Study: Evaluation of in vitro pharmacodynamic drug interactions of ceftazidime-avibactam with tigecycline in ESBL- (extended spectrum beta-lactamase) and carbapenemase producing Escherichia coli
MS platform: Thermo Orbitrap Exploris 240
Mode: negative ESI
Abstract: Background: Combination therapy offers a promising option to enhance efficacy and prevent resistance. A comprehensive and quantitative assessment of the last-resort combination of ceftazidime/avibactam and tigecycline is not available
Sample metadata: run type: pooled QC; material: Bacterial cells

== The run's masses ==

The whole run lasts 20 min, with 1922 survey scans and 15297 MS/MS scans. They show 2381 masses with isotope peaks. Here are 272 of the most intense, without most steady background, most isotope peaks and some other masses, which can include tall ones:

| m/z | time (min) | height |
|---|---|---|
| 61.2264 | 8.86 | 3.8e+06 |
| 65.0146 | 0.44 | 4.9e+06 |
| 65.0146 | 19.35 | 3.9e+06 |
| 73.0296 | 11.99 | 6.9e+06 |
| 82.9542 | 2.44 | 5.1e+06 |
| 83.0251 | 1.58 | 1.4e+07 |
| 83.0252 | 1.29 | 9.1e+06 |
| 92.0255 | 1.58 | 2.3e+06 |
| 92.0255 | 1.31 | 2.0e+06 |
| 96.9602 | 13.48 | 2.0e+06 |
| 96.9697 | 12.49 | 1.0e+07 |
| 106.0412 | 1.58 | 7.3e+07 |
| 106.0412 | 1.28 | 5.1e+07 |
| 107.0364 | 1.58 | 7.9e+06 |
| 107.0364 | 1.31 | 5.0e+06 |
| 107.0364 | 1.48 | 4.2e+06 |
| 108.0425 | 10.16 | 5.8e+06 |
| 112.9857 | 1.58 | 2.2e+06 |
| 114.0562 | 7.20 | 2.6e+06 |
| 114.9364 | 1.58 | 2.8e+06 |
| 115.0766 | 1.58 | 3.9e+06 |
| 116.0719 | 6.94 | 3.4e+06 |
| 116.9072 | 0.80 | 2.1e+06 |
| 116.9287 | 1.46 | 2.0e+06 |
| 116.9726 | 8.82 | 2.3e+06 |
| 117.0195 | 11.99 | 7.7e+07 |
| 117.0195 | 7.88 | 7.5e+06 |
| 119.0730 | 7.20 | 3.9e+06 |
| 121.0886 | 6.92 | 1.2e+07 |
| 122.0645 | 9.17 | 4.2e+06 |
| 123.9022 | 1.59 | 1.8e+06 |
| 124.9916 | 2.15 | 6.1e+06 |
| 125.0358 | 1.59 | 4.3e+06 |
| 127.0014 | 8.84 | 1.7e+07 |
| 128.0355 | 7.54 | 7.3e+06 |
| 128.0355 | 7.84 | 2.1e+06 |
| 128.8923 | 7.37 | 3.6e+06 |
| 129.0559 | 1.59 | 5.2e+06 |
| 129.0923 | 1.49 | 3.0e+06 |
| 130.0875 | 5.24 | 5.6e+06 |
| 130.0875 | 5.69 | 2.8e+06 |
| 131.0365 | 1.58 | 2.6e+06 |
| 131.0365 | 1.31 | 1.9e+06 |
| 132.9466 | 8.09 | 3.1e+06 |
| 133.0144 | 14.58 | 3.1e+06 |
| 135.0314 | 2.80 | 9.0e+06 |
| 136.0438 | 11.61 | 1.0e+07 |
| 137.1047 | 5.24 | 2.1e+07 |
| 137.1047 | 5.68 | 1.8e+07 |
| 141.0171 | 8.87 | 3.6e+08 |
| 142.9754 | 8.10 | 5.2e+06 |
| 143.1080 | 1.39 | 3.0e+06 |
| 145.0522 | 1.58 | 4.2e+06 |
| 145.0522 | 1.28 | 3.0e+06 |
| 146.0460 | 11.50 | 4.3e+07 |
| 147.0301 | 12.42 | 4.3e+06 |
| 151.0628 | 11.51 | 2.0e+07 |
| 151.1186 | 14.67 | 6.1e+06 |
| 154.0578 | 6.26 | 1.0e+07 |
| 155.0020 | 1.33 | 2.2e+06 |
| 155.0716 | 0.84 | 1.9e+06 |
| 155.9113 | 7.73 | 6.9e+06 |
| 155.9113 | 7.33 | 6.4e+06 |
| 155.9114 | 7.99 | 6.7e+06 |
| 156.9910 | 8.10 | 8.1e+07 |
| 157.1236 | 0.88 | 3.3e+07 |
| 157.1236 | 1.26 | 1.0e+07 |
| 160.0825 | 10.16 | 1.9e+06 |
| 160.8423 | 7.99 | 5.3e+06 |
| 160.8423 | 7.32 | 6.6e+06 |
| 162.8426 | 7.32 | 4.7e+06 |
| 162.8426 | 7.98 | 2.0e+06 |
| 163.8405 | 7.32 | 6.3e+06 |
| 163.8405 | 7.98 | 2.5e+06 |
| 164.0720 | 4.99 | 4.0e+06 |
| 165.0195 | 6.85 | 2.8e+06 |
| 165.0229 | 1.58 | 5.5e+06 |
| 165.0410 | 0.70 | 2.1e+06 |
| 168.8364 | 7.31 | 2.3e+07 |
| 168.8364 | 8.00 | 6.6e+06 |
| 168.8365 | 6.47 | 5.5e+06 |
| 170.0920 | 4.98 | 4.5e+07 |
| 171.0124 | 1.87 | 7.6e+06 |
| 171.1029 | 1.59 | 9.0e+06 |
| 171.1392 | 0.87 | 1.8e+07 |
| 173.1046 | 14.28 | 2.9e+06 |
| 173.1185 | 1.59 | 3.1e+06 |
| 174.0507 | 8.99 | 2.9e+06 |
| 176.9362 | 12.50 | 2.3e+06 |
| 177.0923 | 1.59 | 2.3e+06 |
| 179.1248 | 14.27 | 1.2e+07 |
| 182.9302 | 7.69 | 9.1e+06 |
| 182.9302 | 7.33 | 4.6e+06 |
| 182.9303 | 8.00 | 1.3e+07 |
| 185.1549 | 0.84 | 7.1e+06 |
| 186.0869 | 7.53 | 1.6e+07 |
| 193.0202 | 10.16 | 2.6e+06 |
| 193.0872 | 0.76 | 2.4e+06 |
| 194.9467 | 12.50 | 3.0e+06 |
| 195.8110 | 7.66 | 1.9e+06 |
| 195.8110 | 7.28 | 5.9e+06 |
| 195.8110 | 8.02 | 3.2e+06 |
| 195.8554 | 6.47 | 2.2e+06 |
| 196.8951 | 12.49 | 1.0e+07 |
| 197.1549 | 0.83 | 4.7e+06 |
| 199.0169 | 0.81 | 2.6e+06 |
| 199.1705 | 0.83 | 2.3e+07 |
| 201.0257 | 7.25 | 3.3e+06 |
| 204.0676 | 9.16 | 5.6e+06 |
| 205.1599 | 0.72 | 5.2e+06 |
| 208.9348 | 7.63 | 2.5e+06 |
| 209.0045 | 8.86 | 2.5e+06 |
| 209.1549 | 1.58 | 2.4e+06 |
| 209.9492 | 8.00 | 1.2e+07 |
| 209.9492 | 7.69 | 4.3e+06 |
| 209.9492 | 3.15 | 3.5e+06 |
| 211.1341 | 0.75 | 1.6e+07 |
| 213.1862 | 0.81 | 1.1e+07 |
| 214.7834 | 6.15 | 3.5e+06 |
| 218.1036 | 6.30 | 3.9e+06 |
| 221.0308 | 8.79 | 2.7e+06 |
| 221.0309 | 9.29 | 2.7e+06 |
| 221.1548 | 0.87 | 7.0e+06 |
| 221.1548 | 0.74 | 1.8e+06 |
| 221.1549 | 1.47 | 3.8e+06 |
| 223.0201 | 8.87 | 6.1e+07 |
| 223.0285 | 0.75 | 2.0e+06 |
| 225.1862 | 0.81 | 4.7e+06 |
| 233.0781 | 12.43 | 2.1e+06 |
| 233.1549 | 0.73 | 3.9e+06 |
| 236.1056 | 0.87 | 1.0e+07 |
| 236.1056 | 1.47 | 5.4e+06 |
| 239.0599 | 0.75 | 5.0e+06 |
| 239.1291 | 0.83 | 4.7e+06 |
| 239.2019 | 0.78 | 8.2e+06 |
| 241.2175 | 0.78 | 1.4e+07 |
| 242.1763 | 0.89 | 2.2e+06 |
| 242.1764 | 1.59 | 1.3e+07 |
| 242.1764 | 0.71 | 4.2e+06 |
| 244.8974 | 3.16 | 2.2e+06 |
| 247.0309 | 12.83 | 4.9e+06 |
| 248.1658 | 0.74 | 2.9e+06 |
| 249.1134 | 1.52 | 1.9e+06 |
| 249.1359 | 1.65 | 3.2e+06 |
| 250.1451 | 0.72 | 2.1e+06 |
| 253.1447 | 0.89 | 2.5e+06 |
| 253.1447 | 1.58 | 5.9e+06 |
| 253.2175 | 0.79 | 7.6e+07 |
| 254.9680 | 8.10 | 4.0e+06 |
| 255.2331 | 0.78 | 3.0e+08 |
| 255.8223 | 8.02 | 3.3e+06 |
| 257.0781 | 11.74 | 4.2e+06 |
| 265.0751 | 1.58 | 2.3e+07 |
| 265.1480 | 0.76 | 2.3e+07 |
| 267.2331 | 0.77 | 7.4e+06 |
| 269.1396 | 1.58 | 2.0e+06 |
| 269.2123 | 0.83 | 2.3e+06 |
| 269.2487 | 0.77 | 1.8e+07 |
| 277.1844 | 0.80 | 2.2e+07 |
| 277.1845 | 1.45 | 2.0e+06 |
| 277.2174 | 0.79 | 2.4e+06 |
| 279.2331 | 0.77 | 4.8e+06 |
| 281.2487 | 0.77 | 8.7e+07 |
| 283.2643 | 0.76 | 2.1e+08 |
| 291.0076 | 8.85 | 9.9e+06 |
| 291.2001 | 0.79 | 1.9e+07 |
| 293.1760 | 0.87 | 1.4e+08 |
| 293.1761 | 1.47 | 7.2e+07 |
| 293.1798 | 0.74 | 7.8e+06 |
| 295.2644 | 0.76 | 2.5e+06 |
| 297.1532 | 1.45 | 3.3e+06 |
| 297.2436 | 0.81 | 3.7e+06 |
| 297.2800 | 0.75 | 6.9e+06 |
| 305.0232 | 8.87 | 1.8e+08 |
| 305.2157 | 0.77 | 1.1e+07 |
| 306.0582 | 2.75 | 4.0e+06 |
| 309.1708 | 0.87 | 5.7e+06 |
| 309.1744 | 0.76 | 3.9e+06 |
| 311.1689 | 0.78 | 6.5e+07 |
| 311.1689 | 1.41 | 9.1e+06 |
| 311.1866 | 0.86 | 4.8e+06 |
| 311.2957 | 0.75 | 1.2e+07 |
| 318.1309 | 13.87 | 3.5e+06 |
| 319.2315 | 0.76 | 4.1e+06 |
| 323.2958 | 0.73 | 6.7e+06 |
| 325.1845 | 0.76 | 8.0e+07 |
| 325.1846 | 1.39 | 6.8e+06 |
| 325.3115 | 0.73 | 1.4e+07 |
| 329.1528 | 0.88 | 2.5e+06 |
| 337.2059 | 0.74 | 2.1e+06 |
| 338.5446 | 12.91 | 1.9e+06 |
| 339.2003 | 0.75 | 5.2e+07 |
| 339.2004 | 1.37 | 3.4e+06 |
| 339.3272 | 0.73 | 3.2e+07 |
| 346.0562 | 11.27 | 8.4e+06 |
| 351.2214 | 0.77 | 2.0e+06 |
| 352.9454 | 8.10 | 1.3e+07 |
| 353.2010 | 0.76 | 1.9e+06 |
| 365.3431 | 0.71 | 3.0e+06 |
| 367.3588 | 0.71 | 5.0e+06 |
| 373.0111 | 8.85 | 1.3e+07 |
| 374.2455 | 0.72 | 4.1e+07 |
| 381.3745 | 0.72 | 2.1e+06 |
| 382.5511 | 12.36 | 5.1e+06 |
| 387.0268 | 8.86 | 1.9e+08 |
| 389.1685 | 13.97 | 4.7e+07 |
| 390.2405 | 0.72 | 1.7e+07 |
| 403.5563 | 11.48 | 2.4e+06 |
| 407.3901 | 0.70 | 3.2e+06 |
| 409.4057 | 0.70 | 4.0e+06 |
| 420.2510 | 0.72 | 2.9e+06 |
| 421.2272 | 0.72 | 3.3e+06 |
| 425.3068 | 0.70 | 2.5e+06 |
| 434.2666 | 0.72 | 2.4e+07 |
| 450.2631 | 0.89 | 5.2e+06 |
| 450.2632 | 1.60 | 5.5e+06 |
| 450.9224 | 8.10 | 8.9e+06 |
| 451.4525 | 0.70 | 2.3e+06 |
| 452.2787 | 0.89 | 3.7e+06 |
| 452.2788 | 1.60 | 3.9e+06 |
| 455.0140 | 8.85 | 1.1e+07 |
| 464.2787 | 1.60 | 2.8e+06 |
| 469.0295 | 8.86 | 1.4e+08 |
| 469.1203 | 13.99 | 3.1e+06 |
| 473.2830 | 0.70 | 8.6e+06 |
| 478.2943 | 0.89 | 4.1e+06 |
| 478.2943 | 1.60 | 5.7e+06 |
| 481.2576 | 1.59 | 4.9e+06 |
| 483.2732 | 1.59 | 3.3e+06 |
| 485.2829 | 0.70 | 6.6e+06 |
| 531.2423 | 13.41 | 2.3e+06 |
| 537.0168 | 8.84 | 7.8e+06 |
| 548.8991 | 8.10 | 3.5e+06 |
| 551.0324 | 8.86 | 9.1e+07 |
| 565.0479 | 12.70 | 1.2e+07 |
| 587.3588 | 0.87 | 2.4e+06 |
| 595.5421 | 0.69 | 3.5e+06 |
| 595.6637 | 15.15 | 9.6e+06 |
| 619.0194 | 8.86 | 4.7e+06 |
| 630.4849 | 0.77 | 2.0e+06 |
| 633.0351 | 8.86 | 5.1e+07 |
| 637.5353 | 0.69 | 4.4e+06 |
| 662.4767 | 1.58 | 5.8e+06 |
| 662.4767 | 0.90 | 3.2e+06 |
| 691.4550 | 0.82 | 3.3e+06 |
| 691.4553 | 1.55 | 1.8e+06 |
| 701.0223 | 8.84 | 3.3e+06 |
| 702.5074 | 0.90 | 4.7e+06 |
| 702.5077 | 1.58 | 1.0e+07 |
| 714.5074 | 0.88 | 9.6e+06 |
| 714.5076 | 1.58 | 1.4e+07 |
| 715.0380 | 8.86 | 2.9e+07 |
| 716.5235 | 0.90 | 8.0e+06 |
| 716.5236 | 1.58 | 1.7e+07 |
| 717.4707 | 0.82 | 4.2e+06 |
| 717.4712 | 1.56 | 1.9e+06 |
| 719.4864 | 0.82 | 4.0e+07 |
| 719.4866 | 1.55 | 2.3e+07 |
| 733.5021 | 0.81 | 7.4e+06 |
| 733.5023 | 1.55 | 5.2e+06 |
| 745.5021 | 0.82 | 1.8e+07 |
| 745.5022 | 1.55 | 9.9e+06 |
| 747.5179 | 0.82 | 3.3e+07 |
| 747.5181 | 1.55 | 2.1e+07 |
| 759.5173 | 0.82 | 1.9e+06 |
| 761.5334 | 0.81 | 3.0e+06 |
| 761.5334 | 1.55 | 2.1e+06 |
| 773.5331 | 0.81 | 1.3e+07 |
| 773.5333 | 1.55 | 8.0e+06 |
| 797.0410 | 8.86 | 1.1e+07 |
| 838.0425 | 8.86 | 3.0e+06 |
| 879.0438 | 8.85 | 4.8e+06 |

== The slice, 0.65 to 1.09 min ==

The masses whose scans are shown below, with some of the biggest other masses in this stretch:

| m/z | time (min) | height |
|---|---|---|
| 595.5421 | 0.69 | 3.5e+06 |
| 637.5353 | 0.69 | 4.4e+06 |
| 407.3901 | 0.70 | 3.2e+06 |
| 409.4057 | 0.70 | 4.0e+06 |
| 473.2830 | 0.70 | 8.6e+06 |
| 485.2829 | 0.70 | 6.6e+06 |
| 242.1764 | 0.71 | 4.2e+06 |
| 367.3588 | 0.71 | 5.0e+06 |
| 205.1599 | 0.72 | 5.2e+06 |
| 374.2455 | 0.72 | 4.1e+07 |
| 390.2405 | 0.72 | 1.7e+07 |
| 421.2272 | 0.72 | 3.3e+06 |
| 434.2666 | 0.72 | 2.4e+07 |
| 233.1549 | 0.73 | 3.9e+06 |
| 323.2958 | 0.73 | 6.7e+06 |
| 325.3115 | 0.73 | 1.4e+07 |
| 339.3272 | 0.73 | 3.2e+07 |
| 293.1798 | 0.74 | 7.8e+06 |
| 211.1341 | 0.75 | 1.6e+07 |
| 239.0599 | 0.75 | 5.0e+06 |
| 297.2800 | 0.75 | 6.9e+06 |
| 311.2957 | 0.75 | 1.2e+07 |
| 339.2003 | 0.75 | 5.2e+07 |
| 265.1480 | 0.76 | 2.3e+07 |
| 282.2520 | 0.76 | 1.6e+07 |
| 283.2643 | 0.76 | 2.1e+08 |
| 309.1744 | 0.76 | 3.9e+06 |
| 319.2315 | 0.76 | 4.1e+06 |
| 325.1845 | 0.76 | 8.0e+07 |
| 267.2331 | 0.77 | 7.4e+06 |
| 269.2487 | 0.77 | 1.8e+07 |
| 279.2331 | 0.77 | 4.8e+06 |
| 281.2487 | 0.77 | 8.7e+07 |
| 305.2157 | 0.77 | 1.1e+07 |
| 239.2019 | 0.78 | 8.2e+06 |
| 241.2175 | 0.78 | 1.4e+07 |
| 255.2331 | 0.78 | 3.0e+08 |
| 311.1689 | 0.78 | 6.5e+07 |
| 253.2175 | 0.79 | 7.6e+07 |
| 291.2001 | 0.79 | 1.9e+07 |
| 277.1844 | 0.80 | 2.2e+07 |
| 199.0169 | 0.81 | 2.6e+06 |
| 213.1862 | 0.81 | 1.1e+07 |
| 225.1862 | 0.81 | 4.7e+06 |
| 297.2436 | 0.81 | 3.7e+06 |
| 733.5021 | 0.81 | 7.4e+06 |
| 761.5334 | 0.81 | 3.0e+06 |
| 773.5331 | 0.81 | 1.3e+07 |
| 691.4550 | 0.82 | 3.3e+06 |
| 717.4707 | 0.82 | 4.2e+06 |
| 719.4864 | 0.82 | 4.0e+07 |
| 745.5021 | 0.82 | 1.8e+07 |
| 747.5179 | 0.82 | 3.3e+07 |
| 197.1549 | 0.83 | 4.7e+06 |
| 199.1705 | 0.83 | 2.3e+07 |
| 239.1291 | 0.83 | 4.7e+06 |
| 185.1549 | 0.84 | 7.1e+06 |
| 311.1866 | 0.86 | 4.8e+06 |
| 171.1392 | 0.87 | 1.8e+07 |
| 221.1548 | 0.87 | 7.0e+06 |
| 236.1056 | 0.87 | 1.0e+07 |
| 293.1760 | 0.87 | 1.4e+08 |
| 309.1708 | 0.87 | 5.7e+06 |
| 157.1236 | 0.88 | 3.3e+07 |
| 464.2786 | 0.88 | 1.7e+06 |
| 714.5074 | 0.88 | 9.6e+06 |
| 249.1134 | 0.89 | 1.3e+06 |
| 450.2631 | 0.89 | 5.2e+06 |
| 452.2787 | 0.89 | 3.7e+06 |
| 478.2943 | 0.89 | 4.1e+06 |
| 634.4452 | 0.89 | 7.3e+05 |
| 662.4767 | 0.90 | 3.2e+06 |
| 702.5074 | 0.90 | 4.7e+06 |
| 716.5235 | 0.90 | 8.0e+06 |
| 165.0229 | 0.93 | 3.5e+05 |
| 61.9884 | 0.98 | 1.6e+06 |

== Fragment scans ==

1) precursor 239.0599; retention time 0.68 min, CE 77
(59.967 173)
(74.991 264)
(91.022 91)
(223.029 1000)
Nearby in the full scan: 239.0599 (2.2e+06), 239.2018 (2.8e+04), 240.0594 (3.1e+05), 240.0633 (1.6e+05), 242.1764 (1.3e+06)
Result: Formula candidates: C8H15O6S- 0.78. The first would be C8H16O6S as [M-H]-. If C8H15O6S-: assigned ions: 223.029 C7H11O6S-, 91.022 C3H7OS-, 74.991 C2H3OS-. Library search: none.

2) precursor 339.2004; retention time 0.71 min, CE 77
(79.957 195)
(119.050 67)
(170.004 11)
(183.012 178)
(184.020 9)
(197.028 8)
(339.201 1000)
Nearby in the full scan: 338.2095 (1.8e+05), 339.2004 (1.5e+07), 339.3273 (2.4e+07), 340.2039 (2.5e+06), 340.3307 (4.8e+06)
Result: Probably not a sample metabolite as such: calcium adduct ion, CaC13H35N2O3S-. Estimated probability 0.50. The spectrum may be mixed.

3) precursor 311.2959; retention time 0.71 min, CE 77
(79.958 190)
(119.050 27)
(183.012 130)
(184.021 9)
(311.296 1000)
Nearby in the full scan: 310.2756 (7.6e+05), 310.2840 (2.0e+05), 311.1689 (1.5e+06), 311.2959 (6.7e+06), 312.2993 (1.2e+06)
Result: Ion C20H39O2-, likely [M-H]- of C20H40O2; structure open.

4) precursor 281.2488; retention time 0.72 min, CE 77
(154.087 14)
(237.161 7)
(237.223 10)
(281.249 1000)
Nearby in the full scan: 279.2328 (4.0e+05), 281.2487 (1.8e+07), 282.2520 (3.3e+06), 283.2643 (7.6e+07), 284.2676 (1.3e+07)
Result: Ion formula probably C18H33O2-. May be an in-source fragment.

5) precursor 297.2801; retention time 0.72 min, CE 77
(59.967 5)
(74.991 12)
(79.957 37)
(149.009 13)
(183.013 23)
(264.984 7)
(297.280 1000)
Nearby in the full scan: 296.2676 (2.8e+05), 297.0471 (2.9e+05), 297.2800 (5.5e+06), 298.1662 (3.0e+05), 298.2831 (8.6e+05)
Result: Composition C19H37O2-; not identified further. This scan alone may not settle the call.

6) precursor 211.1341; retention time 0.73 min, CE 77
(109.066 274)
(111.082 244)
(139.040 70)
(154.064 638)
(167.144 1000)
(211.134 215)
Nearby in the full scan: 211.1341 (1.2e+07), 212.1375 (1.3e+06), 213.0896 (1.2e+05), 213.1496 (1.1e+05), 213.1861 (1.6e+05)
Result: Ion C12H19O3-, likely [M-H]- of C12H20O3; structure open. Estimated probability 0.99.
Annotated peaks: 211.134 = precursor; 167.144 = C11H19O- loss of CO2; 154.064 = C8H10O3-•; 139.040 = C7H7O3- loss of C5H12; 111.082 = C7H11O- loss of C5H8O2; 109.066 = C7H9O- loss of C5H10O2
Structure candidates for C12H20O3 [M-H]-, most likely first: 2-tert-butyl-5,5-dimethyl-4-oxohex-2-enoic acid, CC(C)(C)C(=O)C=C(C(=O)O)C(C)(C)C (6%); 3,3-bis(2-methylpropyl)oxolane-2,5-dione, CC(C)CC1(CC(C)C)CC(=O)OC1=O (6%); 3,5-ditert-butyl-5-hydroxyfuran-2-one, CC(C)(C)C1=CC(O)(C(C)(C)C)OC1=O (6%); 3,4-ditert-butyloxolane-2,5-dione, CC(C)(C)C1C(=O)OC(=O)C1C(C)(C)C (3%); not listed (79%)

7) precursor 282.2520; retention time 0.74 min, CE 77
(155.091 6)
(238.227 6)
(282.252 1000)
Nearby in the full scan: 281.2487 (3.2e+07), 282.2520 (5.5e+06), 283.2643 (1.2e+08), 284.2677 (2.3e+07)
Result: Composition C18H33O2-; not identified further. The selected precursor is its M+1 isotope peak.

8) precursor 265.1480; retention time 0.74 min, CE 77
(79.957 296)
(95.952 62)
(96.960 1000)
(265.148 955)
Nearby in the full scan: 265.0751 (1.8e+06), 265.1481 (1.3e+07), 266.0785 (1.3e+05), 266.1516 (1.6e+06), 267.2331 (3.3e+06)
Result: [M-H]- of C12H26O4S: Dodecyl sulfate, CCCCCCCCCCCCOS(=O)(=O)O, or an isomer much like it. Estimated probability 0.91. Class: Organic sulfuric acids and derivatives.
Annotated peaks: 265.148 = precursor; 96.960 = HO4S- loss of C12H24

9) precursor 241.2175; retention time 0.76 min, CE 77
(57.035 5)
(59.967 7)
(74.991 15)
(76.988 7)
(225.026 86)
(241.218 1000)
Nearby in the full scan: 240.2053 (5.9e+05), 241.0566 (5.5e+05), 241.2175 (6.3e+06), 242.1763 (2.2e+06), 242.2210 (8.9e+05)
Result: Ion formula probably C15H29O2-.

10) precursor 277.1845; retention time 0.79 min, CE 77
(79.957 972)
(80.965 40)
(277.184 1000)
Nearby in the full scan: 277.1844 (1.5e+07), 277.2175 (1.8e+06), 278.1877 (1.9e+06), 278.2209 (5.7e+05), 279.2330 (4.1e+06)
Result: Ion C14H29O3S-, likely [M-H]- of C14H30O3S; structure open. Estimated probability 0.98. Class: Organic sulfonic acids and derivatives.
Annotated peaks: 277.184 = precursor; 80.965 = HO3S- loss of C14H28
Structure candidates for C14H30O3S [M-H]-, most likely first: tetradecane-1-sulfonic acid, CCCCCCCCCCCCCCS(=O)(=O)O (46%); tetradecane-6-sulfonic acid, CCCCCCCCC(CCCCC)S(=O)(=O)O (3%); tetradecane-5-sulfonic acid, CCCCCCCCCC(CCCC)S(=O)(=O)O (3%); not listed (48%)

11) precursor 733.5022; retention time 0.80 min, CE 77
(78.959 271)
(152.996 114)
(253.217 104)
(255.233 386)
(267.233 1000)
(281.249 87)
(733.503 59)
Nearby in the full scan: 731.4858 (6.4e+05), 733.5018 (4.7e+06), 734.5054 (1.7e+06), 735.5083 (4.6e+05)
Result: Lipid: PG 16:0_17:1 (C39H75O10P, [M-H]-). Double-bond positions are not determined.
Annotated peaks: 733.503 = precursor; 281.249 = C18H33O2-; 267.233 = C17H31O2-; 255.233 = C16H31O2-; 253.217 = C16H29O2-; 152.996 = C3H6O5P-; 78.959 = O3P-

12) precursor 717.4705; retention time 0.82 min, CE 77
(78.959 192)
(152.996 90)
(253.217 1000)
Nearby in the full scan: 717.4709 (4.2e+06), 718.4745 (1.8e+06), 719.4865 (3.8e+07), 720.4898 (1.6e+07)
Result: Fragments are those of a phosphatidylglycerol (or its isomer BMP). Mass fits PG 16:1_16:1, C38H71O10P, as [M-H]-.
Annotated peaks: 253.217 = C16H29O2-; 152.996 = C3H6O5P-; 78.959 = O3P-

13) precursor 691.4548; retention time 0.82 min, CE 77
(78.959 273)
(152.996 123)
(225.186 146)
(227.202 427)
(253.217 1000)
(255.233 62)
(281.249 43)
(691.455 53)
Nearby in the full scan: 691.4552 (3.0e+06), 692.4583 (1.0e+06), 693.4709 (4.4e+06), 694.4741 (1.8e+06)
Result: PG 14:0_16:1, C36H69O10P, [M-H]-; phosphatidylglycerol (or its isomer BMP) by its class-specific fragments.
Annotated peaks: 691.455 = precursor; 281.249 = C18H33O2-; 255.233 = C16H31O2-; 253.217 = C16H29O2-; 227.202 = C14H27O2-; 225.186 = C14H25O2-; 152.996 = C3H6O5P-; 78.959 = O3P-

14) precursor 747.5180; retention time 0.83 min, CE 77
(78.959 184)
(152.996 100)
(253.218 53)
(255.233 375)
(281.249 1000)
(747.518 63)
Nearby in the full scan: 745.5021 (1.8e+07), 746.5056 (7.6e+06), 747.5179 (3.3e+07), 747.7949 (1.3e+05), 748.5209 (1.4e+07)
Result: PG 16:0_18:1, C40H77O10P, [M-H]-; phosphatidylglycerol (or its isomer BMP) by its class-specific fragments. Double-bond positions are not determined.
Annotated peaks: 747.518 = precursor; 281.249 = C18H33O2-; 255.233 = C16H31O2-; 253.218 = C16H29O2-; 152.996 = C3H6O5P-; 78.959 = O3P-

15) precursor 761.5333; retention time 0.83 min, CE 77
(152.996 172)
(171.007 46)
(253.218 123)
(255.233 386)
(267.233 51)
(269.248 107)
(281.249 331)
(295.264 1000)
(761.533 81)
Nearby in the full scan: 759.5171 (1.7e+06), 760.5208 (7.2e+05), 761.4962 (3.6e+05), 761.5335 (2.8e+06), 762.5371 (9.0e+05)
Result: Level 3: PG 16:0_19:1 | C41H79O10P | [M-H]-.
Annotated peaks: 761.533 = precursor; 295.264 = C19H35O2-; 281.249 = C18H33O2-; 269.248 = C17H33O2-; 267.233 = C17H31O2-; 255.233 = C16H31O2-; 253.218 = C16H29O2-; 171.007 = C3H8O6P-; 152.996 = C3H6O5P-

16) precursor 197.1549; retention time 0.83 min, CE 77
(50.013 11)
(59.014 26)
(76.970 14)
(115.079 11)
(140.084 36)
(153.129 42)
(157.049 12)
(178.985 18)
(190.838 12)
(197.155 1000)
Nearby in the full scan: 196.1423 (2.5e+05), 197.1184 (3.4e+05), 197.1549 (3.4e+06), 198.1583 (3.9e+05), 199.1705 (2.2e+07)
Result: Ion C12H21O2-, likely [M-H]- of C12H22O2; structure open. Estimated probability 0.96.
Annotated peaks: 197.155 = precursor; 153.129 = C10H17O- loss of C2H4O; 59.014 = C2H3O2- loss of C10H18

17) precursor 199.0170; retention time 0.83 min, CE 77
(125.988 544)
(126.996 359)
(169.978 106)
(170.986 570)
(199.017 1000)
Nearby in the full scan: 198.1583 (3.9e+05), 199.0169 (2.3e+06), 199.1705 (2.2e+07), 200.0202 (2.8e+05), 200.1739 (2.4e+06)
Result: Ion C9H8ClO3-, likely [M-H]- of C9H9ClO3; structure open. Estimated probability 0.98.
Annotated peaks: 199.017 = precursor; 170.986 = C7H4ClO3- loss of C2H4; 169.978 = C7H3ClO3-•; 126.996 = C6H4ClO- loss of C3H4O2; 125.988 = C6H3ClO-•

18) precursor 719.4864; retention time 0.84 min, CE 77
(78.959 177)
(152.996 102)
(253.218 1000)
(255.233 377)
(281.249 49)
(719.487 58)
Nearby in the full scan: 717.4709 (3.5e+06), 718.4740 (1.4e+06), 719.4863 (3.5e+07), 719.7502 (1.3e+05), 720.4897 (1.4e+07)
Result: [M-H]- of PG 16:0_16:1, C38H73O10P (rule-based lipid annotation). Chain lengths come from the fragments; sn-positions and double-bond positions are open.
Annotated peaks: 719.487 = precursor; 281.249 = C18H33O2-; 255.233 = C16H31O2-; 253.218 = C16H29O2-; 152.996 = C3H6O5P-; 78.959 = O3P-

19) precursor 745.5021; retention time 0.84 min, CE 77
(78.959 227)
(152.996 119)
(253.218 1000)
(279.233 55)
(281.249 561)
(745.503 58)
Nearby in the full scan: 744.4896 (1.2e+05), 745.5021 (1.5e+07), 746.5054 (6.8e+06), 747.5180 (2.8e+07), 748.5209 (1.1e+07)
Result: [M-H]- of PG 16:1_18:1, C40H75O10P (rule-based lipid annotation). Double-bond positions are not determined.
Annotated peaks: 745.503 = precursor; 281.249 = C18H33O2-; 279.233 = C18H31O2-; 253.218 = C16H29O2-; 152.996 = C3H6O5P-; 78.959 = O3P-

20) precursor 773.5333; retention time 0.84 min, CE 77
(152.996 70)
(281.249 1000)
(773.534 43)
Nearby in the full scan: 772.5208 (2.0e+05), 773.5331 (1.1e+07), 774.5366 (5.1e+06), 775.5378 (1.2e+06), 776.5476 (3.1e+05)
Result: Fragments are those of a phosphatidylglycerol (or its isomer BMP). Mass fits PG 18:1_18:1, C42H79O10P, as [M-H]-. Chain lengths come from the fragments; sn-positions and double-bond positions are open.
Annotated peaks: 773.534 = precursor; 281.249 = C18H33O2-; 152.996 = C3H6O5P-

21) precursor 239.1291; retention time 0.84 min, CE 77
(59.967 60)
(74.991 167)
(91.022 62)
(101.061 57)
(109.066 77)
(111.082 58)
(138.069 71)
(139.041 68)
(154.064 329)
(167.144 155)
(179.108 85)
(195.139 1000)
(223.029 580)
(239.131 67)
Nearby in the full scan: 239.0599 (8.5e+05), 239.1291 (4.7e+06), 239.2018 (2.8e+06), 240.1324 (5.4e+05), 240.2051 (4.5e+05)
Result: Ion C13H19O4-, likely [M-H]- of C13H20O4; structure open. Estimated probability 0.99.
Annotated peaks: 239.131 = precursor; 195.139 = C12H19O2- loss of CO2; 179.108 = C11H15O2- loss of C2H4O2; 167.144 = C11H19O- loss of C2O3; 154.064 = C8H10O3-•; 139.041 = C7H7O3- loss of C6H12O; 111.082 = C7H11O- loss of C6H8O3; 109.066 = C7H9O- loss of C6H10O3; 101.061 = C5H9O2- loss of C8H10O2
Structure candidates for C13H20O4 [M-H]-, most likely first: CC(C)CC(=O)C1=C(O)C(CC(C)C)OC1=O (20%); not listed (80%)

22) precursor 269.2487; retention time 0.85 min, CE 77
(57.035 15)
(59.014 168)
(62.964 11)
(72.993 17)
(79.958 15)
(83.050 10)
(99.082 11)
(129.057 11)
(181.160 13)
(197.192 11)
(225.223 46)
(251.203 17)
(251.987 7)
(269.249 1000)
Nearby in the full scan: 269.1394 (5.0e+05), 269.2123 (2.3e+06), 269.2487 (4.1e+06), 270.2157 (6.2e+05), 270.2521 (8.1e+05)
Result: Composition C17H33O2-; not identified further. Estimated probability 1.00. Class: Fatty Acyls. May be an in-source fragment.
Annotated peaks: 269.249 = precursor; 225.223 = C15H29O- loss of C2H4O; 197.192 = C13H25O- loss of C4H8O; 181.160 = C12H21O- loss of C5H12O; 99.082 = C6H11O- loss of C11H22O; 83.050 = C5H7O- loss of C12H26O; 59.014 = C2H3O2-; 57.035 = C3H5O-

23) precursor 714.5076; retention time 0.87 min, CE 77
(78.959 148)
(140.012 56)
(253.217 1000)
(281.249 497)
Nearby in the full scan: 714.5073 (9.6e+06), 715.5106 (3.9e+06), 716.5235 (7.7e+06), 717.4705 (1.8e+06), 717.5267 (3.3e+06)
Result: Fragments are those of a phosphatidylethanolamine. Mass fits PE 16:1_18:1, C39H74NO8P, as [M-H]-.
Annotated peaks: 281.249 = C18H33O2-; 253.217 = C16H29O2-; 140.012 = C2H7NO4P-; 78.959 = O3P-

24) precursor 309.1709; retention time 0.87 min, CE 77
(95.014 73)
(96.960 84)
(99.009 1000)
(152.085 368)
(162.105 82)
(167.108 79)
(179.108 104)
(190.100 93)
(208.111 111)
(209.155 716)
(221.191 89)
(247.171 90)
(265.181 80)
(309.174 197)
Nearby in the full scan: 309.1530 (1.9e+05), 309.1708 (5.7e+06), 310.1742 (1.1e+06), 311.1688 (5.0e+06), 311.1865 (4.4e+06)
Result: Composition C17H25O5-; not identified further. Estimated probability 1.00.
Annotated peaks: 309.174 = precursor; 265.181 = C16H25O3- loss of CO2; 247.171 = C16H23O2- loss of CH2O3; 221.191 = C15H25O- loss of C2O4; 209.155 = C13H21O2- loss of C4H4O3; 208.111 = C12H16O3-•; 179.108 = C11H15O2- loss of C6H10O3; 167.108 = C10H15O2- loss of C7H10O3; 152.085 = C9H12O2-•; 99.009 = C4H3O3-; 95.014 = C5H3O2-

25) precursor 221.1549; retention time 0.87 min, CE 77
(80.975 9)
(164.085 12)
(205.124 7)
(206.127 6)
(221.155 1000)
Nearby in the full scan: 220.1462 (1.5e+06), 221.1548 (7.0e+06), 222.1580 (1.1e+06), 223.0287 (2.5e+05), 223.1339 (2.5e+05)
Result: Ion C14H21O2-, likely [M-H]- of C14H22O2; structure open. Estimated probability 1.00. Class: Benzene and substituted derivatives.
Annotated peaks: 221.155 = precursor; 205.124 = C13H17O2- loss of CH4; 164.085 = C10H12O2-•
Structure candidates for C14H22O2 [M-H]-, most likely first: 2,5-Di-tert-butylhydroquinone, CC(C)(C)c1cc(O)c(C(C)(C)C)cc1O (27%); 2,6-Di-tert-butylhydroquinone, CC(C)(C)c1cc(O)cc(C(C)(C)C)c1O (27%); 3,5-ditert-butylbenzene-1,2-diol, CC(C)(C)c1cc(O)c(O)c(C(C)(C)C)c1 (6%); not listed (40%)

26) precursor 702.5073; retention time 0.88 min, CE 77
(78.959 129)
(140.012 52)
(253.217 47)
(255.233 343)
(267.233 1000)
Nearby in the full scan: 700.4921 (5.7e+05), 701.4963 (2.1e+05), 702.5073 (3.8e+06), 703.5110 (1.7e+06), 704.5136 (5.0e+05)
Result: Lipid: PE 16:0_17:1 (C38H74NO8P, [M-H]-).
Annotated peaks: 267.233 = C17H31O2-; 255.233 = C16H31O2-; 253.217 = C16H29O2-; 140.012 = C2H7NO4P-; 78.959 = O3P-

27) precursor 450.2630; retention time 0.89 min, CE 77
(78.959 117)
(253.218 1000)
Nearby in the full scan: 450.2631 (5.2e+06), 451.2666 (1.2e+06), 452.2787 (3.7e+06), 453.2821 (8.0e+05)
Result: Lipid: LPE 16:1 (C21H42NO7P, [M-H]-).
Annotated peaks: 253.218 = C16H29O2- loss of C5H12NO5P; 78.959 = O3P-

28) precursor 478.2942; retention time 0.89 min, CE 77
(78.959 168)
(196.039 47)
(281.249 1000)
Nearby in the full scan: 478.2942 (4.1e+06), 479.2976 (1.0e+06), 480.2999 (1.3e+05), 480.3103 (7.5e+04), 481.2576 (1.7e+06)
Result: Level 3: LPE 18:1 | C23H46NO7P | [M-H]-.
Annotated peaks: 281.249 = C18H33O2- loss of C5H12NO5P; 196.039 = C5H11NO5P-; 78.959 = O3P-

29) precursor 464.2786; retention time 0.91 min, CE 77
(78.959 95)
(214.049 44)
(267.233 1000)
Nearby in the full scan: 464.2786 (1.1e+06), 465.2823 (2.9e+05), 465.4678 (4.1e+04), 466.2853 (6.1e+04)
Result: Lipid: LPE 17:1 (C22H44NO7P, [M-H]-).
Annotated peaks: 267.233 = C17H31O2- loss of C5H12NO5P; 214.049 = C5H13NO6P-; 78.959 = O3P-

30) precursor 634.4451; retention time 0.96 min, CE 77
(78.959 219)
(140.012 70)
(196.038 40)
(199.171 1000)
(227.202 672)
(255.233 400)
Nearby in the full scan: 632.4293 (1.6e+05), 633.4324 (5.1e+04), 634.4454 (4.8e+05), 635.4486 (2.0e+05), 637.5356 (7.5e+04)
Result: Lipid: PE 28:0 (C33H66NO8P, [M-H]-).
Annotated peaks: 255.233 = C16H31O2-; 227.202 = C14H27O2-; 199.171 = C12H23O2-; 196.038 = C5H11NO5P-; 140.012 = C2H7NO4P-; 78.959 = O3P-

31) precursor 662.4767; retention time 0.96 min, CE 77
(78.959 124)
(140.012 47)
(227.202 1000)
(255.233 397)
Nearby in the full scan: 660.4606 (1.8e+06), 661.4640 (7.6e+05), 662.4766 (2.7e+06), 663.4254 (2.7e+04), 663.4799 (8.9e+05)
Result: The fragments point to phosphatidylethanolamine: PE 14:0_16:0, C35H70NO8P, [M-H]-.
Annotated peaks: 255.233 = C16H31O2-; 227.202 = C14H27O2-; 140.012 = C2H7NO4P-; 78.959 = O3P-

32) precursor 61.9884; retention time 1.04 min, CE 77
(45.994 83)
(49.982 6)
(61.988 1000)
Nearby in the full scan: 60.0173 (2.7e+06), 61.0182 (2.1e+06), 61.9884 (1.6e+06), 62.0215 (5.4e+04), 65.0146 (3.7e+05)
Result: Composition NO3-; not identified further. May be an in-source fragment.

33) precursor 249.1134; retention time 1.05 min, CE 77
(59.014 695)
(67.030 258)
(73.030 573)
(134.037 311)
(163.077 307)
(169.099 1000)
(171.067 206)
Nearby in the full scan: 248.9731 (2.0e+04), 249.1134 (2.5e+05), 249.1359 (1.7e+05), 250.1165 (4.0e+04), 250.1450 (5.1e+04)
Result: Ion formula probably C14H17O4-. Estimated probability 0.57.
Annotated peaks: 171.067 = C8H11O4- loss of C6H6; 163.077 = C10H11O2- loss of C4H6O2; 134.037 = C8H6O2-•; 73.030 = C3H5O2- loss of C11H12O2; 59.014 = C2H3O2- loss of C12H14O2

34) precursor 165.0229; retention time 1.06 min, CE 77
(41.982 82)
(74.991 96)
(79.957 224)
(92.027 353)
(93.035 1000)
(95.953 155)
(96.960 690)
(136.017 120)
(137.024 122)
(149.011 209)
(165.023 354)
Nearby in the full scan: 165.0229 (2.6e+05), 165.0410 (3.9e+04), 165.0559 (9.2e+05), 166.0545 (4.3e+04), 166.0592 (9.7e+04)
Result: Composition C5H9O4S-; not identified further. Another ion of the same compound would help confirm this. The spectrum may be mixed.

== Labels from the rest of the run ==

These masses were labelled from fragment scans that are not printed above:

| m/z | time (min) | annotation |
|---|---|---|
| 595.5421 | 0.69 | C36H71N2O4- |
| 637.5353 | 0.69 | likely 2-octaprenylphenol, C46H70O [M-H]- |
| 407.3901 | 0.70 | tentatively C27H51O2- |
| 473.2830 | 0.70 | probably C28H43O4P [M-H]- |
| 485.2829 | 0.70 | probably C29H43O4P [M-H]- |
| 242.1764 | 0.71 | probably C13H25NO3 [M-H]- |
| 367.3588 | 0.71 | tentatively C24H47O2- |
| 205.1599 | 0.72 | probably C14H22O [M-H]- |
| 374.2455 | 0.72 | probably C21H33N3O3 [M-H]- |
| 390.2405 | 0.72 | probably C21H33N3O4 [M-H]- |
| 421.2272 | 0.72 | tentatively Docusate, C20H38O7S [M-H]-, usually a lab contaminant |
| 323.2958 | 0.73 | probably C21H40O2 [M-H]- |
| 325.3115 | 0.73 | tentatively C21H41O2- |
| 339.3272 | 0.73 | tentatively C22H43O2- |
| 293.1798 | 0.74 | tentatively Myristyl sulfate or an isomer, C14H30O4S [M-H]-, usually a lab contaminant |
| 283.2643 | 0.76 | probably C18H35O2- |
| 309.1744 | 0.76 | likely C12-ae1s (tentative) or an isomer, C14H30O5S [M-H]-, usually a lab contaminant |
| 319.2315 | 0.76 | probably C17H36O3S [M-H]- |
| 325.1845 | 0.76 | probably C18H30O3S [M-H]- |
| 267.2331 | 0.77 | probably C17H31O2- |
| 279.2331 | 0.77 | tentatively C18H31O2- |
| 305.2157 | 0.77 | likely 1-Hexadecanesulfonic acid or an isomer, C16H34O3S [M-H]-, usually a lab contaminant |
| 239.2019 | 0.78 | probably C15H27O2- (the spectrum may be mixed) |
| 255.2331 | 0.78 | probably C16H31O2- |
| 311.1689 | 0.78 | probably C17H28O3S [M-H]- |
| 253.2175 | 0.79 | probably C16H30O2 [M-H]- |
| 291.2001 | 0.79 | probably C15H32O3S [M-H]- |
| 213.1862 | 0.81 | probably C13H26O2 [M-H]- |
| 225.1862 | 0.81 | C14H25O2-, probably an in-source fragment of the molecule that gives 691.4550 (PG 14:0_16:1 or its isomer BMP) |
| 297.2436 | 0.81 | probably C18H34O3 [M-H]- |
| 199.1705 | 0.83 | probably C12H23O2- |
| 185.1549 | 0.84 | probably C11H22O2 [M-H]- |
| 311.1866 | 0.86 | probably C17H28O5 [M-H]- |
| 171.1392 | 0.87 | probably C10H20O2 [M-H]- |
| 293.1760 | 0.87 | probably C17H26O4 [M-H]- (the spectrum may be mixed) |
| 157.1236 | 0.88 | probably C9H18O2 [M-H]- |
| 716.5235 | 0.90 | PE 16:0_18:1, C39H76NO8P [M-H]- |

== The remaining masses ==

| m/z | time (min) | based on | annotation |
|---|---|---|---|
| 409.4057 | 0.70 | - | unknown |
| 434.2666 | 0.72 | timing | probably [M+CH3COO]- of the molecule that gives 374.2455 (C21H33N3O3) |
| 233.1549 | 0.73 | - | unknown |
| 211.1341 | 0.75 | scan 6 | probably C12H20O3 [M-H]- |
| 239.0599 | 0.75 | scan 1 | unknown |
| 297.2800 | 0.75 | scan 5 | probably C19H37O2- |
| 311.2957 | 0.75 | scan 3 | probably C20H40O2 [M-H]- |
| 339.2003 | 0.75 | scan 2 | probably a calcium adduct ion |
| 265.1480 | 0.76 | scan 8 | Dodecyl sulfate or an isomer, C12H26O4S [M-H]-, usually a lab contaminant |
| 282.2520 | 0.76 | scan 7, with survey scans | probably an isotope peak of 281.2487 |
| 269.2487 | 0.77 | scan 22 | C17H33O2- |
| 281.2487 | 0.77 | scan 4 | tentatively C18H33O2- |
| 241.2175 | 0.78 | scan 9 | tentatively C15H29O2- |
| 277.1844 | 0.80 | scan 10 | probably C14H30O3S [M-H]- |
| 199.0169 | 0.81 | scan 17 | probably C9H9ClO3 [M-H]- |
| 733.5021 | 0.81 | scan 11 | PG 16:0_17:1 or its isomer BMP, C39H75O10P [M-H]- |
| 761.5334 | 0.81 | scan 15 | PG 16:0_19:1 or its isomer BMP, C41H79O10P [M-H]- |
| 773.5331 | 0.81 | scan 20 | PG 18:1_18:1 or its isomer BMP, C42H79O10P [M-H]- |
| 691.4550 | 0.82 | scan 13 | PG 14:0_16:1 or its isomer BMP, C36H69O10P [M-H]- |
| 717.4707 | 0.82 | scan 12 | PG 16:1_16:1 or its isomer BMP, C38H71O10P [M-H]- |
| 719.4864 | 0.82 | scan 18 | PG 16:0_16:1 or its isomer BMP, C38H73O10P [M-H]- |
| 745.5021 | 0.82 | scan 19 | PG 16:1_18:1 or its isomer BMP, C40H75O10P [M-H]- |
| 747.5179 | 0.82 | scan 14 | PG 16:0_18:1 or its isomer BMP, C40H77O10P [M-H]- |
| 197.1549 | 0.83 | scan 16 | probably C12H22O2 [M-H]- |
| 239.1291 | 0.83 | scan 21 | probably C13H20O4 [M-H]- |
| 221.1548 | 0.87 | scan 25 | probably C14H22O2 [M-H]- |
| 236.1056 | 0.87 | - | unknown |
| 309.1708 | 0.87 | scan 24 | C17H25O5- |
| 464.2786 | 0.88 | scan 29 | LPE 17:1, C22H44NO7P [M-H]- |
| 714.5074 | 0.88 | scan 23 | PE 16:1_18:1, C39H74NO8P [M-H]- |
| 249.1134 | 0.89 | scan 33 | tentatively C14H17O4- |
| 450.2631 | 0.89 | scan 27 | LPE 16:1, C21H42NO7P [M-H]- |
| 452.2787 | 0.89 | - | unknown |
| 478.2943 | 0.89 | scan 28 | LPE 18:1, C23H46NO7P [M-H]- |
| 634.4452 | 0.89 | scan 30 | PE 28:0, C33H66NO8P [M-H]- |
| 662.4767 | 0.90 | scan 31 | PE 14:0_16:0, C35H70NO8P [M-H]- |
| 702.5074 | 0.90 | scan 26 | PE 16:0_17:1, C38H74NO8P [M-H]- |
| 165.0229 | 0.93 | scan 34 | probably C5H9O4S- (the spectrum may be mixed) |
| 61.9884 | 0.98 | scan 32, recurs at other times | probably NO3- (perhaps background, or a peak's tail) |

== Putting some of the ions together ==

- At 0.72 min, 2 masses probably come from one molecule, C21H33N3O3: 374.2455 [M-H]- and 434.2666 [M+CH3COO]-.
- At 0.82 min, 2 masses probably come from one molecule, PG 14:0_16:1 or its isomer BMP (C36H69O10P): 691.4550 [M-H]- and 225.1862 fragment.